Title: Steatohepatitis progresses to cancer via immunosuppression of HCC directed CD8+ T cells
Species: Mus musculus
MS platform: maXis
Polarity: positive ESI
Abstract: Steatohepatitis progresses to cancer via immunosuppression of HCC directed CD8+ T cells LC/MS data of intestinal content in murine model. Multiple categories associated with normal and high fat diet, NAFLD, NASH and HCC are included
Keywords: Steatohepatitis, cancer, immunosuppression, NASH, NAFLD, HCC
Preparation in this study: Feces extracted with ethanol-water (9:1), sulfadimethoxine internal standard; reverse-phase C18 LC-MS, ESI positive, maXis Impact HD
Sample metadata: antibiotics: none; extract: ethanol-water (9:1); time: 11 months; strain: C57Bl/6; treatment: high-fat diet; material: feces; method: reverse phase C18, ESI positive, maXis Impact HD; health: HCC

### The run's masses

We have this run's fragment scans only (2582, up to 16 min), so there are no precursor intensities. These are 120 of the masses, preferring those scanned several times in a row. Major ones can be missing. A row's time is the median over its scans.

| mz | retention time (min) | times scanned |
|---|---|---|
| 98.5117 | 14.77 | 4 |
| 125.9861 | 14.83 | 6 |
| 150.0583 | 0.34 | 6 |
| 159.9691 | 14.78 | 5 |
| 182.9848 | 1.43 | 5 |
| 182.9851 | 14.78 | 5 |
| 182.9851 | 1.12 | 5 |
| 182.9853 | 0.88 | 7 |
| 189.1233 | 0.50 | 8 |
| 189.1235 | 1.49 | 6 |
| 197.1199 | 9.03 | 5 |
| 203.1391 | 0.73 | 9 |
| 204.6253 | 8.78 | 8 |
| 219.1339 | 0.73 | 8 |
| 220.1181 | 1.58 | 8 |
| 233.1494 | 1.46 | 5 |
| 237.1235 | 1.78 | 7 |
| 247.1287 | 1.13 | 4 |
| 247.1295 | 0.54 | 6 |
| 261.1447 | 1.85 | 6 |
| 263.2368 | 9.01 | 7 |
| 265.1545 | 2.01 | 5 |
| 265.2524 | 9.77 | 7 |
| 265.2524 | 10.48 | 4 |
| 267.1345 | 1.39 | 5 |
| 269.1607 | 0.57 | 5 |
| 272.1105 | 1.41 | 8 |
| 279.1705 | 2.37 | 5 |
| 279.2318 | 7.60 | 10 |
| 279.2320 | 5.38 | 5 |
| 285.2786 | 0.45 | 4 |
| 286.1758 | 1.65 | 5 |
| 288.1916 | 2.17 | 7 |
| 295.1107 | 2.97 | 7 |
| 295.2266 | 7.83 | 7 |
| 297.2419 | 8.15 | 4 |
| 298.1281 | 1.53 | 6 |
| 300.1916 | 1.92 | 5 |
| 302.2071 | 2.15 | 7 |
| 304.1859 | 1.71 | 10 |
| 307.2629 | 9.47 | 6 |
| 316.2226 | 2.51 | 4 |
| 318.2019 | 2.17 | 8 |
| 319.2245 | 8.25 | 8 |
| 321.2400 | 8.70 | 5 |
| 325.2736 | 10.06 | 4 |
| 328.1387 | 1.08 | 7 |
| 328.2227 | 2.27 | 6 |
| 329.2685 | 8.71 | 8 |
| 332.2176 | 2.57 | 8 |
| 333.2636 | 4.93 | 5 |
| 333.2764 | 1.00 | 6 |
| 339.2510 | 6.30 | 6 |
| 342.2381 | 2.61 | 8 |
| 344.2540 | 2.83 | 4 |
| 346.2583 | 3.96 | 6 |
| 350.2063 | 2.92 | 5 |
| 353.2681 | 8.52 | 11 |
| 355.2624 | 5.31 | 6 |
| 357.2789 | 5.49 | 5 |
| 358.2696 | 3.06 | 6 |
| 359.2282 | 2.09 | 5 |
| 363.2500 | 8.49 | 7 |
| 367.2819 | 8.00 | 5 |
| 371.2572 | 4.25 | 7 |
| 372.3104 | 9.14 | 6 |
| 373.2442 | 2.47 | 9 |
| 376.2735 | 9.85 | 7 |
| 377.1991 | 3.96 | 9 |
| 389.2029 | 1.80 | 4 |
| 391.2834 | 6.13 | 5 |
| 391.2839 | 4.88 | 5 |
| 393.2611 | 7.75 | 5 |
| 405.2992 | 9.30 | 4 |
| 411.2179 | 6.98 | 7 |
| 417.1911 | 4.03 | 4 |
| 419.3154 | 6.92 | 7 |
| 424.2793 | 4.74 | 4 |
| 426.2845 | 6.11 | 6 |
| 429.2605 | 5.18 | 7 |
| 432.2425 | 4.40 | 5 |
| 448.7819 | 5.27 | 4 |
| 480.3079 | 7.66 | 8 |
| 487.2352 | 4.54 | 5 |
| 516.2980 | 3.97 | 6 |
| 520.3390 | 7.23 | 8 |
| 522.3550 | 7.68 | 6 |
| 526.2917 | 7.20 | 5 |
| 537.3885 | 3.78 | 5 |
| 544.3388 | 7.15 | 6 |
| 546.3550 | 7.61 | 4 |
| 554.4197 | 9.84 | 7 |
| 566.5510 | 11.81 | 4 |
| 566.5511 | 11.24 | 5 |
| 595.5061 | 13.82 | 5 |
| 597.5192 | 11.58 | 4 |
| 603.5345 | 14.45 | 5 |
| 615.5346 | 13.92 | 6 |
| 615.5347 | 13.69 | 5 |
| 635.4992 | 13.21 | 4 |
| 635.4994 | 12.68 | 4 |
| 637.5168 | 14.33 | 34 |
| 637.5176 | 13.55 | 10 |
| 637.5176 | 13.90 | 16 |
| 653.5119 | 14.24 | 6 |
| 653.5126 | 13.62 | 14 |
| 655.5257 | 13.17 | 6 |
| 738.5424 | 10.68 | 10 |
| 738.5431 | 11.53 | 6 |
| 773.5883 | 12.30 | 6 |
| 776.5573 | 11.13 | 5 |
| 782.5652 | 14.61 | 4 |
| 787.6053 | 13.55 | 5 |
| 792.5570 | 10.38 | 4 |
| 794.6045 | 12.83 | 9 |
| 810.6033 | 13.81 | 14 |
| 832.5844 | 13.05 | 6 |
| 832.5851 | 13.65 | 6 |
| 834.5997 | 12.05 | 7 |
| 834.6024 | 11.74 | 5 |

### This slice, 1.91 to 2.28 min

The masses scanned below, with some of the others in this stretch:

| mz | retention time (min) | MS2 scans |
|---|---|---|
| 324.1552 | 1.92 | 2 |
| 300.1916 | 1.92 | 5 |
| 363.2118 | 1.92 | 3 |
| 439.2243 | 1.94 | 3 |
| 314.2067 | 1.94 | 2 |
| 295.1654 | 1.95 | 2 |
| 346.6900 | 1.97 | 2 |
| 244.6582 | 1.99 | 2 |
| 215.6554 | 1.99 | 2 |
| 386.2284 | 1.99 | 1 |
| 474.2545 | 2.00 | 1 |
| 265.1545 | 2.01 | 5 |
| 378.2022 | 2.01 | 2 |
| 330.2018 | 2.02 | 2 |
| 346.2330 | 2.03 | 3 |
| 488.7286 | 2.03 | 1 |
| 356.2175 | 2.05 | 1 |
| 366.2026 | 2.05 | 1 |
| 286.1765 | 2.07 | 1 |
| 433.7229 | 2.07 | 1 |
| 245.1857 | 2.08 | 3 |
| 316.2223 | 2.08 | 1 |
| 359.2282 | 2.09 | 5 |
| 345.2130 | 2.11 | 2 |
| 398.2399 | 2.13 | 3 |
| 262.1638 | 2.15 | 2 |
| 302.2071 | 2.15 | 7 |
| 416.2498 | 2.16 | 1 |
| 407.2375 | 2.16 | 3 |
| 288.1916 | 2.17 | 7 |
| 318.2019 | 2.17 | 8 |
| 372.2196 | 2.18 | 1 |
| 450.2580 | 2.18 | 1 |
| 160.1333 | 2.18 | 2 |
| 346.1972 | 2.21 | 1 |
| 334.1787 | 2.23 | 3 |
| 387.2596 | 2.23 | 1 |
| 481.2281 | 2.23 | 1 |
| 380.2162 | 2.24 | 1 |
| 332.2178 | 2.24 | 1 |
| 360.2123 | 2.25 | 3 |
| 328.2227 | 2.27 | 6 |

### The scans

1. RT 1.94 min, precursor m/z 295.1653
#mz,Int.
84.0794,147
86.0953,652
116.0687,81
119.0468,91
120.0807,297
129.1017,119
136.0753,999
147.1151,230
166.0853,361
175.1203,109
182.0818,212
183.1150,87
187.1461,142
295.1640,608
Likely formula C15H22N2O4 ([M+H]+, ion C15H23N2O4+). Class: Carboxylic acids and derivatives. This scan alone may not settle the call.
Chance of each structure for C15H22N2O4 [M+H]+:
  H-Leu-Tyr-OH, CC(C)CC(N)C(=O)NC(Cc1ccc(O)cc1)C(=O)O, p=0.29
  H-Tyr-Leu-OH, CC(C)CC(NC(=O)C(N)Cc1ccc(O)cc1)C(=O)O, p=0.10
  H-Tyr-Ile-OH, CCC(C)C(NC(=O)C(N)Cc1ccc(O)cc1)C(=O)O, p=0.07
  CCCCC(NC(=O)C(N)Cc1ccc(O)cc1)C(=O)O, p=0.03
  not listed, p=0.51
Peaks:
  295.1640 C15H23N2O4+ (precursor)
  182.0818 C9H12NO3+ (C6H11NO lost)
  166.0853 C9H12NO2+ (C6H11NO2 lost)
  136.0753 C8H10NO+ (C7H13NO3 lost)
  129.1017 C6H13N2O+ (C9H10O3 lost)
  120.0807 C8H10N+ (C7H13NO4 lost)

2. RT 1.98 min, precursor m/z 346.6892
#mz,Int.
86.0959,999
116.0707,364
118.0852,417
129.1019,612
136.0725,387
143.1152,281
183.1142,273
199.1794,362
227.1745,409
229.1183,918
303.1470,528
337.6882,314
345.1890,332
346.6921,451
Low-mass fragments fit 129.1019 C6H13N2O+, 116.0707 C5H10NO2+, 86.0959 C5H12N+. Commonly read as 86.0959 (leucine or isoleucine immonium), though other structures fit.

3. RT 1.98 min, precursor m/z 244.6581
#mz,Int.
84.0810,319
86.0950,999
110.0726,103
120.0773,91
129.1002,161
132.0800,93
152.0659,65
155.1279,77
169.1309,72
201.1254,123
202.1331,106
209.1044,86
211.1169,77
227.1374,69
Unknown.

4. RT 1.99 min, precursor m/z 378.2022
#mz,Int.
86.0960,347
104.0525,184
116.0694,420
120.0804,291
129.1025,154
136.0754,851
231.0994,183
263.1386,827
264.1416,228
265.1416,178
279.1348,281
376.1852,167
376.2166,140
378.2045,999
Low-mass fragments fit 136.0754 C8H10NO+, 129.1025 C6H13N2O+, 120.0804 C8H10N+, 86.0960 C5H12N+. Commonly read as 136.0754 (tyrosine immonium), 120.0804 (phenylalanine immonium), 86.0960 (leucine or isoleucine immonium), though other structures fit.

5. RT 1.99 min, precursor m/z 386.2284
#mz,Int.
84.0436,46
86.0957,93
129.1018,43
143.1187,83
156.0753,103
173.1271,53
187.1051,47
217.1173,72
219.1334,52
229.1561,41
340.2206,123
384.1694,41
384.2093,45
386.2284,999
Ion formula probably C18H32N3O6+. This scan alone may not settle the call.

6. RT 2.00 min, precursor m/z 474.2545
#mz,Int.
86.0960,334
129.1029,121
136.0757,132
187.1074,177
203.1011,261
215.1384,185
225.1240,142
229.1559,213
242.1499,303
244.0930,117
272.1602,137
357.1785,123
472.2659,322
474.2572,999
Low-mass fragments fit 136.0757 C8H10NO+, 86.0960 C5H12N+. Commonly read as 136.0757 (tyrosine immonium), 86.0960 (leucine or isoleucine immonium), though other structures fit.

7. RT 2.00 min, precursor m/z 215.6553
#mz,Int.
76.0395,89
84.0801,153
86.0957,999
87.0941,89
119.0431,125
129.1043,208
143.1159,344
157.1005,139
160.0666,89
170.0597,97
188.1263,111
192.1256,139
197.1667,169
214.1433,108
Not annotated.

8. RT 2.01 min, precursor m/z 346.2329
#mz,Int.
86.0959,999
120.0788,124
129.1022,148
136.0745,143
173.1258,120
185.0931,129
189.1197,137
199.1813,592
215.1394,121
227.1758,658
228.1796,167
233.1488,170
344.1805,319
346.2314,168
Likely formula C16H31N3O5 ([M+H]+, ion C16H32N3O5+). Class: Polypeptides. This scan alone may not settle the call.
Peaks:
  346.2314 C16H32N3O5+ (precursor)
  233.1488 C10H21N2O4+ (C6H11NO lost)
  227.1758 C12H23N2O2+ (C4H9NO3 lost)
  215.1394 C10H19N2O3+ (C6H13NO2 lost)
  199.1813 C11H23N2O+ (C5H9NO4 lost)
  129.1022 C6H13N2O+
  86.0959 C5H12N+

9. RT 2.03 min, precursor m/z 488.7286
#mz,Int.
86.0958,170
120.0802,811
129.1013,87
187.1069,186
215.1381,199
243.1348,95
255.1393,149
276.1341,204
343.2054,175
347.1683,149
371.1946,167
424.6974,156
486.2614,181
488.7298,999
Low-mass fragments fit 120.0802 C8H10N+, 86.0958 C5H12N+. Commonly read as 120.0802 (phenylalanine immonium), 86.0958 (leucine or isoleucine immonium), though other structures fit.

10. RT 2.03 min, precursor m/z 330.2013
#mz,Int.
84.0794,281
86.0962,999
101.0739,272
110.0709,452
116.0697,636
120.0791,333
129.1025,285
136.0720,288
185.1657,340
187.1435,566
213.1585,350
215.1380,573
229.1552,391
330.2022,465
Ion formula probably C15H28N3O5+.
Chance of each structure for C15H27N3O5 [M+H]+:
  Ile-Thr-Pro, CCC(C)C(N)C(=O)NC(C(=O)N1CCCC1C(=O)O)C(C)O, p=0.10
  Thr-Ile-Pro, CCC(C)C(NC(=O)C(N)C(C)O)C(=O)N1CCCC1C(=O)O, p=0.10
  Thr-Leu-Pro, CC(C)CC(NC(=O)C(N)C(C)O)C(=O)N1CCCC1C(=O)O, p=0.07
  not listed, p=0.73
Peaks:
  330.2022 C15H28N3O5+ (precursor)
  229.1552 C11H21N2O3+ (C4H7NO2 lost)
  215.1380 C10H19N2O3+ (C5H9NO2 lost)
  187.1435 C9H19N2O2+ (C6H9NO3 lost)
  136.0720 C3H10N3O3+ (C12H18O2 lost)
  129.1025 C6H13N2O+
  116.0697 C5H10NO2+
  110.0709 C5H8N3+
  86.0962 C5H12N+

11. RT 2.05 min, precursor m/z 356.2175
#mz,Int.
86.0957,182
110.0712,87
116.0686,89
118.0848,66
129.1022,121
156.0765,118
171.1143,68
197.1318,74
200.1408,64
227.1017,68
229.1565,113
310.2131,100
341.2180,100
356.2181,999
Ion formula probably C17H30N3O5+.
Peaks:
  356.2181 C17H30N3O5+ (precursor)
  310.2131 C16H28N3O3+ (CH2O2 lost)
  229.1565 C14H19N3+•
  227.1017 C10H15N2O4+ (C7H15NO lost)
  197.1318 C15H17+
  156.0765 C6H10N3O2+
  129.1022 C6H13N2O+
  110.0712 C5H8N3+
  86.0957 C5H12N+

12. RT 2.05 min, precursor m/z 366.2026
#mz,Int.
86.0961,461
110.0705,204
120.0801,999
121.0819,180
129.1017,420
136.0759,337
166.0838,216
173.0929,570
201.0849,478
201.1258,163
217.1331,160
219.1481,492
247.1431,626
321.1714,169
Likely formula C18H27N3O5 ([M+H]+, ion C18H28N3O5+). This scan alone may not settle the call.
Chance of each structure for C18H27N3O5 [M+H]+:
  Leu-Ser-Phe, CC(C)CC(N)C(=O)NC(CO)C(=O)NC(Cc1ccccc1)C(=O)O, p=0.06
  Ile-Tyr-Ala, CCC(C)C(N)C(=O)NC(Cc1ccc(O)cc1)C(=O)NC(C)C(=O)O, p=0.06
  Tyr-Leu-Ala, CC(C)CC(NC(=O)C(N)Cc1ccc(O)cc1)C(=O)NC(C)C(=O)O, p=0.04
  Leu-Tyr-Ala, CC(C)CC(N)C(=O)NC(Cc1ccc(O)cc1)C(=O)NC(C)C(=O)O, p=0.04
  not listed, p=0.80
Peaks:
  247.1431 C14H19N2O2+ (C4H9NO3 lost)
  219.1481 C13H19N2O+ (C5H9NO4 lost)
  217.1331 C13H17N2O+ (C5H11NO4 lost)
  201.1258 C12H15N3+•
  173.0929 C7H13N2O3+ (C11H15NO2 lost)
  136.0759 C8H10NO+
  129.1017 C6H13N2O+
  120.0801 C8H10N+
  110.0705 C5H8N3+
  86.0961 C5H12N+

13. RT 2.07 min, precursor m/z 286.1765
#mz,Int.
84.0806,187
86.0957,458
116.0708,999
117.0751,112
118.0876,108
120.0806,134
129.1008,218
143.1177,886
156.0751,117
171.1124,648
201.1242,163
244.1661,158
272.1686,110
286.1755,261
Likely formula C13H23N3O4 ([M+H]+, ion C13H24N3O4+). Class: Carboxylic acids and derivatives.
Chance of each structure for C13H23N3O4 [M+H]+:
  Gly-Leu-Pro, CC(C)CC(NC(=O)CN)C(=O)N1CCCC1C(=O)O, p=0.26
  Gly-Ile-Pro, CCC(C)C(NC(=O)CN)C(=O)N1CCCC1C(=O)O, p=0.11
  CC(C)CC(N)C(=O)NCC(=O)N1CCCC1C(=O)O, p=0.05
  not listed, p=0.58
Peaks:
  286.1755 C13H24N3O4+ (precursor)
  244.1661 C11H22N3O3+ (C2H2O lost)
  171.1124 C8H15N2O2+ (C5H9NO2 lost)
  143.1177 C7H15N2O+ (C6H9NO3 lost)
  120.0806 C8H10N+ (C5H14N2O4 lost)
  116.0708 C5H10NO2+ (C8H14N2O2 lost)
  86.0957 C5H12N+
  84.0806 C5H10N+

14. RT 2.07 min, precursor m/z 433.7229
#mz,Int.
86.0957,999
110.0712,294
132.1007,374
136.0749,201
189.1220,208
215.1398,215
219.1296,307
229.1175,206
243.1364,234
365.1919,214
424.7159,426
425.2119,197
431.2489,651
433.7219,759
Low-mass fragments fit 110.0712 C5H8N3+, 86.0957 C5H12N+. Commonly read as 110.0712 (histidine immonium), 86.0957 (leucine or isoleucine immonium), though other structures fit.

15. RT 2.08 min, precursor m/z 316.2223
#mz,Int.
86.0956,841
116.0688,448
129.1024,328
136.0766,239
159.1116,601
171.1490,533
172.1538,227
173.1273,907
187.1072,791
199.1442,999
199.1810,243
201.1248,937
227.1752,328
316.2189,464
Likely formula C15H29N3O4 ([M+H]+, ion C15H30N3O4+).
Peaks:
  227.1752 C12H23N2O2+ (C3H7NO2 lost)
  199.1810 C11H23N2O+ (C4H7NO3 lost)
  199.1442 C10H19N2O2+ (C5H11NO2 lost)
  187.1072 C8H15N2O3+ (C7H15NO lost)
  173.1273 C8H17N2O2+ (C7H13NO2 lost)
  171.1490 C9H19N2O+ (C6H11NO3 lost)
  136.0766 C8H10NO+
  129.1024 C6H13N2O+ (C9H17NO3 lost)
  86.0956 C5H12N+

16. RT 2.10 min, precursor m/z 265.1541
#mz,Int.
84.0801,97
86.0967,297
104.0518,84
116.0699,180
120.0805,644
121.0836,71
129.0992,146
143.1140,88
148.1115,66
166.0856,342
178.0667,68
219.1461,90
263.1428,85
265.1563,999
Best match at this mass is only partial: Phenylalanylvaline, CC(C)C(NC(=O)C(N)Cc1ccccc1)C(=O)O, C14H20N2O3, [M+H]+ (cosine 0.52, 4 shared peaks). Ranked ion formulas (unconfirmed): C14H21N2O3+, score 0.88. If right, neutral C14H20N2O3, [M+H]+. Under C14H21N2O3+: assigned product ions: 166.0856 C9H12NO2+, 148.1115 C10H14N+, 120.0805 C8H10N+, 116.0699 C5H10NO2+, 86.0967 C5H12N+, 84.0801 C5H10N+.

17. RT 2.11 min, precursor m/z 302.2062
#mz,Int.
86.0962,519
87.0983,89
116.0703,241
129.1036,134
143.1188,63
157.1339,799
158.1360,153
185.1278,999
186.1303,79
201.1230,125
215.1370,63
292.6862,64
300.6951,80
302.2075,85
Likely formula C14H27N3O4 ([M+H]+, ion C14H28N3O4+).
Chance of each structure for C14H27N3O4 [M+H]+:
  Ala-Ile-Val, CCC(C)C(NC(=O)C(C)N)C(=O)NC(C(=O)O)C(C)C, p=0.06
  Ala-Leu-Val, CC(C)CC(NC(=O)C(C)N)C(=O)NC(C(=O)O)C(C)C, p=0.04
  not listed, p=0.90
Peaks:
  302.2075 C14H28N3O4+ (precursor)
  201.1230 C9H17N2O3+ (C5H11NO lost)
  185.1278 C9H17N2O2+ (C5H11NO2 lost)
  157.1339 C8H17N2O+ (C6H11NO3 lost)
  116.0703 C5H10NO2+ (C9H18N2O2 lost)
  86.0962 C5H12N+

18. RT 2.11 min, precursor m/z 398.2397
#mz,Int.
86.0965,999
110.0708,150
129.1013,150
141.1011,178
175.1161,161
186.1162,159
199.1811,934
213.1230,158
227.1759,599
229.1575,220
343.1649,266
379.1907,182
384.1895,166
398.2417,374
Low-mass fragments fit 110.0708 C5H8N3+, 86.0965 C5H12N+. Commonly read as 86.0965 (leucine or isoleucine immonium), though other structures fit.

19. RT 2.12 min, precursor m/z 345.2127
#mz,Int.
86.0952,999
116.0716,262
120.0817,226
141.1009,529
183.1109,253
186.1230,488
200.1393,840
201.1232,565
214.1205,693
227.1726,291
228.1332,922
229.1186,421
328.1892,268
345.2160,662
No annotation.

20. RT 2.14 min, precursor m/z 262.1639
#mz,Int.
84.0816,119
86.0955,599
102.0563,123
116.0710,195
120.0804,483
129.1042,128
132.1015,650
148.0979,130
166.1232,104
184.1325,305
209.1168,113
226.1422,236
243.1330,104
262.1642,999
Ion formula probably C12H24NO5+. This scan alone may not settle the call.
Peaks:
  262.1642 C12H24NO5+ (precursor)
  209.1168 C12H17O3+ (2 H2O + NH3 lost)
  184.1325 C10H18NO2+ (C2H6O3 lost)
  166.1232 C10H16NO+
  132.1015 C6H14NO2+ (C6H10O3 lost)
  120.0804 C8H10N+
  116.0710 C5H10NO2+ (C7H14O3 lost)
  86.0955 C5H12N+ (C7H12O5 lost)
  84.0816 C5H10N+ (C7H14O5 lost)

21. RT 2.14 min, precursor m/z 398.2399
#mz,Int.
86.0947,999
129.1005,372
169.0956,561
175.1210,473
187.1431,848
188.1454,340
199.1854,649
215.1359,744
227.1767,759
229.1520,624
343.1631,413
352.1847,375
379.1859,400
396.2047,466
Unknown.

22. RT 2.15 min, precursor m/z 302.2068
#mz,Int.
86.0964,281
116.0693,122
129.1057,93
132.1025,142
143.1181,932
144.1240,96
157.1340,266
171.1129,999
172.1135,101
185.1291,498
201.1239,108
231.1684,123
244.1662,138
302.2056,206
Likely formula C14H27N3O4 ([M+H]+, ion C14H28N3O4+).
Chance of each structure for C14H27N3O4 [M+H]+:
  Ala-Leu-Val, CC(C)CC(NC(=O)C(C)N)C(=O)NC(C(=O)O)C(C)C, p=0.16
  Ala-Ile-Val, CCC(C)C(NC(=O)C(C)N)C(=O)NC(C(=O)O)C(C)C, p=0.09
  Ala-Val-Leu, CC(C)CC(NC(=O)C(NC(=O)C(C)N)C(C)C)C(=O)O, p=0.03
  not listed, p=0.72
Peaks:
  302.2056 C14H28N3O4+ (precursor)
  244.1662 C11H22N3O3+ (C3H6O lost)
  201.1239 C9H17N2O3+ (C5H11NO lost)
  185.1291 C9H17N2O2+ (C5H11NO2 lost)
  171.1129 C8H15N2O2+ (C6H13NO2 lost)
  157.1340 C8H17N2O+ (C6H11NO3 lost)
  143.1181 C7H15N2O+ (C7H13NO3 lost)
  132.1025 C6H14NO2+ (C8H14N2O2 lost)
  86.0964 C5H12N+

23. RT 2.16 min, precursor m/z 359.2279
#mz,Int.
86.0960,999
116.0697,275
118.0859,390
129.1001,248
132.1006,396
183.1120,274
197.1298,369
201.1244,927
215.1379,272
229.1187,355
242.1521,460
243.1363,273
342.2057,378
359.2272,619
Likely formula C16H30N4O5 ([M+H]+, ion C16H31N4O5+).
Peaks:
  359.2272 C16H31N4O5+ (precursor)
  243.1363 C14H17N3O+•
  242.1521 C14H18N4+•
  229.1187 C10H17N2O4+ (C6H14N2O lost)
  215.1379 C10H19N2O3+ (C6H12N2O2 lost)
  183.1120 C9H15N2O2+ (C7H16N2O3 lost)
  118.0859 C5H12NO2+
  116.0697 C5H10NO2+
  86.0960 C5H12N+

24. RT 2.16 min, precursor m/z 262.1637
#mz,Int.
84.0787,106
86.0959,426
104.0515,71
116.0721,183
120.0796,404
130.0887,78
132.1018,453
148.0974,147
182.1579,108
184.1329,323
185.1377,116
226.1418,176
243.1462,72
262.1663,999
Mass differences fit 2 H2O to 226.1418. Low-mass fragments fit 132.1018 C6H14NO2+, 86.0959 C5H12N+. Commonly read as 86.0959 (leucine or isoleucine immonium), though other structures fit.

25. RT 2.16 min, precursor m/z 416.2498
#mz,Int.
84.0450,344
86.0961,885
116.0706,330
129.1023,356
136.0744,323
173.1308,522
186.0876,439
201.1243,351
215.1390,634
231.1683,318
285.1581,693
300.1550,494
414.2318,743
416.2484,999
Ion formula probably C18H34N5O6+. This scan alone may not settle the call.
Peaks:
  416.2484 C18H34N5O6+ (precursor)
  300.1550 C13H22N3O5+ (C5H12N2O lost)
  285.1581 C15H19N5O+•
  215.1390 C10H19N2O3+
  186.0876 C7H12N3O3+
  136.0744 C6H8N4+•
  129.1023 C6H13N2O+
  116.0706 C5H10NO2+
  86.0961 C5H12N+
  84.0450 C4H6NO+

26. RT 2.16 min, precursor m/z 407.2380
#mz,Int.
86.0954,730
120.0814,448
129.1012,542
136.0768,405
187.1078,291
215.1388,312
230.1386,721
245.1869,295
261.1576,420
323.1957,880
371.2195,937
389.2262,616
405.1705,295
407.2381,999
Ion formula probably C18H35N2O8+.

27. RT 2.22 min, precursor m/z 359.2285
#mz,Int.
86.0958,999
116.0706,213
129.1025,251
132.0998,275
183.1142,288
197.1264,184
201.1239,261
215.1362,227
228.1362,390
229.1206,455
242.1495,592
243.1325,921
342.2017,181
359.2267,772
Likely formula C16H30N4O5 ([M+H]+, ion C16H31N4O5+).
Peaks:
  359.2267 C16H31N4O5+ (precursor)
  342.2017 C16H28N3O5+ (NH3 lost)
  242.1495 C11H20N3O3+ (C5H11NO2 lost)
  229.1206 C13H15N3O+•
  201.1239 C9H17N2O3+ (C7H14N2O2 lost)
  129.1025 C6H13N2O+
  116.0706 C5H10NO2+
  86.0958 C5H12N+

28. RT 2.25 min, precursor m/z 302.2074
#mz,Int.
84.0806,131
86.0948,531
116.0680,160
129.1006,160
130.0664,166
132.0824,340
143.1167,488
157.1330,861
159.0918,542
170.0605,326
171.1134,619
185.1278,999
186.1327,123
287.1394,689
Likely formula C14H27N3O4 ([M+H]+, ion C14H28N3O4+). This scan alone may not settle the call.
Chance of each structure for C14H27N3O4 [M+H]+:
  Ala-Leu-Val, CC(C)CC(NC(=O)C(C)N)C(=O)NC(C(=O)O)C(C)C, p=0.16
  Ala-Ile-Val, CCC(C)C(NC(=O)C(C)N)C(=O)NC(C(=O)O)C(C)C, p=0.08
  Ala-Val-Leu, CC(C)CC(NC(=O)C(NC(=O)C(C)N)C(C)C)C(=O)O, p=0.03
  not listed, p=0.73
Peaks:
  185.1278 C9H17N2O2+ (C5H11NO2 lost)
  171.1134 C8H15N2O2+ (C6H13NO2 lost)
  159.0918 C10H11N2+
  157.1330 C8H17N2O+ (C6H11NO3 lost)
  84.0806 C5H10N+

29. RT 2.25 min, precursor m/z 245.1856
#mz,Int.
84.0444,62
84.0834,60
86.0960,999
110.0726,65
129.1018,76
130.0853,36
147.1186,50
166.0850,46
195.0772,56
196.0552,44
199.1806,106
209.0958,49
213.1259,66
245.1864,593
Likely formula C12H24N2O3 ([M+H]+, ion C12H25N2O3+). Class: Carboxylic acids and derivatives.
Chance of each structure for C12H24N2O3 [M+H]+:
  Leucylleucine, CC(C)CC(N)C(=O)NC(CC(C)C)C(=O)O, p=0.10
  H-Leu-Ile-OH, CCC(C)C(NC(=O)C(N)CC(C)C)C(=O)O, p=0.07
  H-Ile-Leu-OH, CCC(C)C(N)C(=O)NC(CC(C)C)C(=O)O, p=0.05
  not listed, p=0.78
Peaks:
  245.1864 C12H25N2O3+ (precursor)
  199.1806 C11H23N2O+ (CH2O2 lost)
  129.1018 C6H13N2O+ (C6H12O2 lost)
  86.0960 C5H12N+ (C7H13NO3 lost)
  84.0444 C4H6NO+ (C8H19NO2 lost)

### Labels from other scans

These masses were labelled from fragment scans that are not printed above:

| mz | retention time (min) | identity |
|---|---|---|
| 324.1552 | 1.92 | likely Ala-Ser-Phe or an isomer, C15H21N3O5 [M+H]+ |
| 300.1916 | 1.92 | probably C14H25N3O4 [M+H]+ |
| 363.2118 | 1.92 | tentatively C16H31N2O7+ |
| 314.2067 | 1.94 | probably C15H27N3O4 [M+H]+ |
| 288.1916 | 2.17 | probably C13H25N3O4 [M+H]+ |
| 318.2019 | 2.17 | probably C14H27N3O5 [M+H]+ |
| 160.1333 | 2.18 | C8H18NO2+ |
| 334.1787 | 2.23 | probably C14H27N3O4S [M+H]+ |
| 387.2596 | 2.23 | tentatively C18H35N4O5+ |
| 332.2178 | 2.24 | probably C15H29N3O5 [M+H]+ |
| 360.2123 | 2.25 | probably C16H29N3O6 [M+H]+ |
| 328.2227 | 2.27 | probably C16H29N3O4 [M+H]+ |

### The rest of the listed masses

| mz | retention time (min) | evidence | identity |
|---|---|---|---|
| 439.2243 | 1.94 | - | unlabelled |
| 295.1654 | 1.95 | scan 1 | probably C15H22N2O4 [M+H]+ |
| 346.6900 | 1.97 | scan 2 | unlabelled |
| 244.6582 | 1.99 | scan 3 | unlabelled |
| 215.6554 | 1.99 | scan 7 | unlabelled |
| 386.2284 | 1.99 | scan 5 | tentatively C18H32N3O6+ |
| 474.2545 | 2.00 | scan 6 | unlabelled |
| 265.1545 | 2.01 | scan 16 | unlabelled |
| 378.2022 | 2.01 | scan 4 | unlabelled |
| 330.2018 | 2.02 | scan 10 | tentatively C15H28N3O5+ |
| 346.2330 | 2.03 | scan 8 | probably C16H31N3O5 [M+H]+ |
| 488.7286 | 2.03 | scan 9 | unlabelled |
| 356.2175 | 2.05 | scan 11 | tentatively C17H30N3O5+ |
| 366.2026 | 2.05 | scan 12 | probably C18H27N3O5 [M+H]+ |
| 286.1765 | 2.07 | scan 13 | probably C13H23N3O4 [M+H]+ |
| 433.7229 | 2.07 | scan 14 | unlabelled |
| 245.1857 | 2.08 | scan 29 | probably C12H24N2O3 [M+H]+ |
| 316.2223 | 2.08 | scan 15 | probably C15H29N3O4 [M+H]+ |
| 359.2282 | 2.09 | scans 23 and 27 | probably C16H30N4O5 [M+H]+ |
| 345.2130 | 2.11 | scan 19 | unlabelled |
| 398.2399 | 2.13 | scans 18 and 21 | unlabelled |
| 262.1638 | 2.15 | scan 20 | tentatively C12H24NO5+ |
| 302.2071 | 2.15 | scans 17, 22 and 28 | probably C14H27N3O4 [M+H]+ |
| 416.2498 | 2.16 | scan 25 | tentatively C18H34N5O6+ |
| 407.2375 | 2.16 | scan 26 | tentatively C18H35N2O8+ |
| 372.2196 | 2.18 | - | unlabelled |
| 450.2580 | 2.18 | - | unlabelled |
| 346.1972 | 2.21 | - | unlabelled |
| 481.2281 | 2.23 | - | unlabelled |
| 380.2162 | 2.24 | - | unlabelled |